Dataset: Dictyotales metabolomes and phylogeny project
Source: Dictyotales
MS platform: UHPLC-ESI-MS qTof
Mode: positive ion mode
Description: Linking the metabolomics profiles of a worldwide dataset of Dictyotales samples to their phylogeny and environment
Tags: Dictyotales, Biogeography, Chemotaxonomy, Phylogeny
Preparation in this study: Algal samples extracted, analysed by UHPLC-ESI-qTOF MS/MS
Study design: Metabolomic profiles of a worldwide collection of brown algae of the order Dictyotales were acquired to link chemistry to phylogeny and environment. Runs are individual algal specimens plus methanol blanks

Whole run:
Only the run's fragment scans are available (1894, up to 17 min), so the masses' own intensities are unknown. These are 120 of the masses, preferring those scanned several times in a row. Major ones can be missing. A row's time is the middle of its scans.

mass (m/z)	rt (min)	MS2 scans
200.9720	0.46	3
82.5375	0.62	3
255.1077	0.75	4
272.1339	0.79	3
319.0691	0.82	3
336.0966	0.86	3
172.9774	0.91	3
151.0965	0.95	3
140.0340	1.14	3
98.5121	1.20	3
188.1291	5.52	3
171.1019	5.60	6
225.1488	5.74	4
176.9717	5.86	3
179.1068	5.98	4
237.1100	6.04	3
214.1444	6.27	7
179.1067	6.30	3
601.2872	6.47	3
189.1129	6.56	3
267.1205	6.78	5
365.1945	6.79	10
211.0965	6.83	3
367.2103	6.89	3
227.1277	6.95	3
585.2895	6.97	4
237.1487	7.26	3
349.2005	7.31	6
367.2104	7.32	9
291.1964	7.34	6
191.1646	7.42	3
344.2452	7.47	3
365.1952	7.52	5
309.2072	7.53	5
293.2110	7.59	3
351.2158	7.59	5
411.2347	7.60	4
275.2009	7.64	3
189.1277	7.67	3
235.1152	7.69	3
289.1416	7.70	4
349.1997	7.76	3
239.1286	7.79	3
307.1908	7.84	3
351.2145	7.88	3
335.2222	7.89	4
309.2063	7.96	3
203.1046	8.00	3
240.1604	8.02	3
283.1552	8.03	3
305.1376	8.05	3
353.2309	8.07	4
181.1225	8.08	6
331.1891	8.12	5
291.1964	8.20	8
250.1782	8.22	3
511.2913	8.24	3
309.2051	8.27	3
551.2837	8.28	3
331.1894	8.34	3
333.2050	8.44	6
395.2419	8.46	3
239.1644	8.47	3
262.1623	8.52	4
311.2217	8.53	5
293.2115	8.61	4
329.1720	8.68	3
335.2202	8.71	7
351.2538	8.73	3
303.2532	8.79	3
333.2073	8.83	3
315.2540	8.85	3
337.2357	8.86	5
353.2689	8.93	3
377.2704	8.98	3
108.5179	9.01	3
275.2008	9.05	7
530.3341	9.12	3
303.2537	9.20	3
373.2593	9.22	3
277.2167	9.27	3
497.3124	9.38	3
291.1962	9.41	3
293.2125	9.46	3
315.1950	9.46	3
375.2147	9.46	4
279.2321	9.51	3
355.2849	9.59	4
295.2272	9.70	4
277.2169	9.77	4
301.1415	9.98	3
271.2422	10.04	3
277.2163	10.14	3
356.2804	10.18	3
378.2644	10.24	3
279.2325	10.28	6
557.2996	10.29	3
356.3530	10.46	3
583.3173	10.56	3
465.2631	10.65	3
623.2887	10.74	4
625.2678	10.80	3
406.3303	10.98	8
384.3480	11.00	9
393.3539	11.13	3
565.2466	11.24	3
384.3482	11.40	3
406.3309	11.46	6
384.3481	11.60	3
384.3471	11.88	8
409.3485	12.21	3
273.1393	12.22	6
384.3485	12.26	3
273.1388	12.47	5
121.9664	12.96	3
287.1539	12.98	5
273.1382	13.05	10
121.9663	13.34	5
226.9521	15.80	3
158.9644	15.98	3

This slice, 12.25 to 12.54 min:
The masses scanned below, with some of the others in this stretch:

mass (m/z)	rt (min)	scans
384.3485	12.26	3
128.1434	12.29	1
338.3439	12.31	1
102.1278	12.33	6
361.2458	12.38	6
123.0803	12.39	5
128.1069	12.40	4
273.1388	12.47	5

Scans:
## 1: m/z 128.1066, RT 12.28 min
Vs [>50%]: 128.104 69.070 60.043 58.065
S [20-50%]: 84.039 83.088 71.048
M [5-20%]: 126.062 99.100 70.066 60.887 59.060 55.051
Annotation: Ion formula C7H14NO+; adduct and structure open. This scan alone may not settle the call.

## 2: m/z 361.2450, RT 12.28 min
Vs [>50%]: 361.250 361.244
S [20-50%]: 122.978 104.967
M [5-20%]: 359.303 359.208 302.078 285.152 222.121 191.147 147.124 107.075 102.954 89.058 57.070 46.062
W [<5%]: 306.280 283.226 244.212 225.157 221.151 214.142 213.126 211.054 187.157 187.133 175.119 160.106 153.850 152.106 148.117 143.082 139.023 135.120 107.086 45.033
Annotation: Fragments with one fitting formula: 147.124 C5H15N4O+, 107.086 C8H11+, 57.070 C4H9+.

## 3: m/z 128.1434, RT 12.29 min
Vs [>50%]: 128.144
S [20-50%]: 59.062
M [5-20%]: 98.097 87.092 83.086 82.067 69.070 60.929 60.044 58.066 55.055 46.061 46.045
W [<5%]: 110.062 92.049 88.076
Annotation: Ion C8H18N+, likely [M+H]+ of C8H17N; structure open.

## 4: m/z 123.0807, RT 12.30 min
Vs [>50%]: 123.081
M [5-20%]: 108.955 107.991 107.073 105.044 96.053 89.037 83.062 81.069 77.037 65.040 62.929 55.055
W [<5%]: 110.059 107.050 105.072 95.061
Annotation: Ion C8H11O+, likely [M+H]+ of C8H10O; structure open.

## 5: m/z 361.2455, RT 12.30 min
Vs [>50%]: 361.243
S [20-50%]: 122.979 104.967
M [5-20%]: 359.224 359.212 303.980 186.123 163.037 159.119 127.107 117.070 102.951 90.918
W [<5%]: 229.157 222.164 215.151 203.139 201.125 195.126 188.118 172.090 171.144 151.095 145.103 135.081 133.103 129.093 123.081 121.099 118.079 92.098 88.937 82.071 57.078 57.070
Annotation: Fragments with one fitting formula: 135.081 C9H11O+, 117.070 C9H9+, 57.070 C4H9+.

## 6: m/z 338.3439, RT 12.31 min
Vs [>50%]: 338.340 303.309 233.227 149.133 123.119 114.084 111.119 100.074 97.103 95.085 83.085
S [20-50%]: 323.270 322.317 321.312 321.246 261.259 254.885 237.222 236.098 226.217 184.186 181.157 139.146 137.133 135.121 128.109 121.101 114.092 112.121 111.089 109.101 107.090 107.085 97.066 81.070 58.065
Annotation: Fragments with one fitting formula: 137.133 C10H17+, 121.101 C9H13+, 114.092 C6H12NO+, 109.101 C8H13+, 81.070 C6H9+, 58.065 C3H8N+.

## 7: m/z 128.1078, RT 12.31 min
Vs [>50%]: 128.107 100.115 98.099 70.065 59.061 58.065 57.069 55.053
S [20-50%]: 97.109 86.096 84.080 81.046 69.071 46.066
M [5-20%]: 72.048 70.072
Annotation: Fragments with one fitting formula: 86.096 C5H12N+, 70.065 C4H8N+, 59.061 C2H7N2+, 58.065 C3H8N+, 57.069 C4H9+.

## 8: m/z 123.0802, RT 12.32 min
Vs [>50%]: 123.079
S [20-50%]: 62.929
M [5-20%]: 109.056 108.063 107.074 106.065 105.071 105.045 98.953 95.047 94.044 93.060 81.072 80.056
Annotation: Losses from the precursor: H2O to 105.071.

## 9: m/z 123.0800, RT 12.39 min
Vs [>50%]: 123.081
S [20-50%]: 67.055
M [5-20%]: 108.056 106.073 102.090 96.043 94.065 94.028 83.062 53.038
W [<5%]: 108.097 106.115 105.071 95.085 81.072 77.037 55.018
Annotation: Ion formula C8H11O+; adduct and structure open. This scan alone may not settle the call.

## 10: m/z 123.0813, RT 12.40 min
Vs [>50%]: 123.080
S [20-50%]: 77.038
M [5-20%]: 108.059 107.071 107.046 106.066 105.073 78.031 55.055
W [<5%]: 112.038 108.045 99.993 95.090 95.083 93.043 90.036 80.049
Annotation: Losses from the precursor: C2H6O to 77.038. Fragments with one fitting formula: 77.038 C6H5+, 55.055 C4H7+.

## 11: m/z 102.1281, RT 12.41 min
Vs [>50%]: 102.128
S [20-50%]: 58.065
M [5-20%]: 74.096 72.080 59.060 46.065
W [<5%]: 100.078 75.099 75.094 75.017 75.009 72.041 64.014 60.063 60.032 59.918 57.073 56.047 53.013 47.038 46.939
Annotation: Losses from the precursor: C2H4 to 74.096, C4H8 to 46.065. Fragments with one fitting formula: 74.096 C4H12N+, 58.065 C3H8N+, 46.065 C2H8N+.

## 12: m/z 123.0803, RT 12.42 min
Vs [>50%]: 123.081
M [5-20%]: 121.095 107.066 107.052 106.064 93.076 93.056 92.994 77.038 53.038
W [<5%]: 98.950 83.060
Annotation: Ion C8H11O+, likely [M+H]+ of C8H10O; structure open.

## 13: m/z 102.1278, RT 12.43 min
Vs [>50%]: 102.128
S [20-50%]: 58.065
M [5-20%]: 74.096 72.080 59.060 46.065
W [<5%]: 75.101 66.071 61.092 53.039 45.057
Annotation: [M+H]+ of C6H15N, probably Triethylamine, CCN(CC)CC. (p = 0.82). Class: Organonitrogen compounds.
Peak assignments: 46.065 = C2H8N+ (loss of C4H8) | 58.065 = C3H8N+ (loss of C3H8) | 72.080 = C4H10N+ (loss of C2H6) | 74.096 = C4H12N+ (loss of C2H4) | 102.128 = C6H16N+ (precursor)
Structure candidates for C6H15N [M+H]+, most likely first: Triethylamine, CCN(CC)CC, p=0.82 | other, p=0.18

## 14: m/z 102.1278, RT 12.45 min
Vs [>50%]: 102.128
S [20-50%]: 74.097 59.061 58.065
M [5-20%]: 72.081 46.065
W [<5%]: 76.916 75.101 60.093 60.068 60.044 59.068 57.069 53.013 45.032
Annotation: [M+H]+ of C6H15N, probably Triethylamine, CCN(CC)CC. (p = 0.82).
Peak assignments: 46.065 = C2H8N+ (loss of C4H8) | 58.065 = C3H8N+ (loss of C3H8) | 72.081 = C4H10N+ (loss of C2H6) | 74.097 = C4H12N+ (loss of C2H4) | 102.128 = C6H16N+ (precursor)
Structure candidates for C6H15N [M+H]+, most likely first: Triethylamine, CCN(CC)CC, p=0.82 | other, p=0.18

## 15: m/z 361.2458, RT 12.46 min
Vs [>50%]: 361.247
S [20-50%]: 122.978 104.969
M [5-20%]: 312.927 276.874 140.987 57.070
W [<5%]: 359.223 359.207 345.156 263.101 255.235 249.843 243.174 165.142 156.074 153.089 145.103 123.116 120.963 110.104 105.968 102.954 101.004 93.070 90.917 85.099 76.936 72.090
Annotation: Fragments with one fitting formula: 93.070 C7H9+, 57.070 C4H9+.

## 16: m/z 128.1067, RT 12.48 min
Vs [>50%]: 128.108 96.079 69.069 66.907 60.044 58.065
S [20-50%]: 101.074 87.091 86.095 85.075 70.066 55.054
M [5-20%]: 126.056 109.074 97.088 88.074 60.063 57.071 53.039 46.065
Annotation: Ion formula probably C7H14NO+.

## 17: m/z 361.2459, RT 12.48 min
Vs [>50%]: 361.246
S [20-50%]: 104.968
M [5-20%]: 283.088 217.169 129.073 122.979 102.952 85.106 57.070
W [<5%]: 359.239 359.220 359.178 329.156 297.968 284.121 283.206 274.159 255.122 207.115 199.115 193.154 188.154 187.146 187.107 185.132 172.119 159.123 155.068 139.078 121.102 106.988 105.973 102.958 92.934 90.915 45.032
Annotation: Fragments with one fitting formula: 172.119 C6H14N5O+, 57.070 C4H9+.

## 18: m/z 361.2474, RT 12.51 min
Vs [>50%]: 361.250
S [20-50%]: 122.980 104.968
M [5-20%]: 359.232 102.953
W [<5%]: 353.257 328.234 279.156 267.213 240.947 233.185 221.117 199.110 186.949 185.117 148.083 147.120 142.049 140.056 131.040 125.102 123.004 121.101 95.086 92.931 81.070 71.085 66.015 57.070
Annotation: Fragments with one fitting formula: 95.086 C7H11+, 81.070 C6H9+, 57.070 C4H9+.

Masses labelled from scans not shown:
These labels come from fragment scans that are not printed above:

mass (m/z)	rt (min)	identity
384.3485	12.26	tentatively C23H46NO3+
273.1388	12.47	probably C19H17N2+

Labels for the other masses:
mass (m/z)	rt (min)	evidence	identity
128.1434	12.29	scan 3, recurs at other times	probably C8H17N [M+H]+ (perhaps background, or a peak's tail)
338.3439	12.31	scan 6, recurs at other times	unknown (perhaps background, or a peak's tail)
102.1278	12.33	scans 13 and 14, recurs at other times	likely Triethylamine, C6H15N [M+H]+, usually a lab contaminant (perhaps background, or a peak's tail)
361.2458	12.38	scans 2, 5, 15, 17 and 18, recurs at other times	unknown (perhaps background, or a peak's tail)
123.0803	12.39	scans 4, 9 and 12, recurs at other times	probably C8H10O [M+H]+ (perhaps background, or a peak's tail)
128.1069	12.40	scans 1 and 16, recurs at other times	probably C7H14NO+ (perhaps background, or a peak's tail)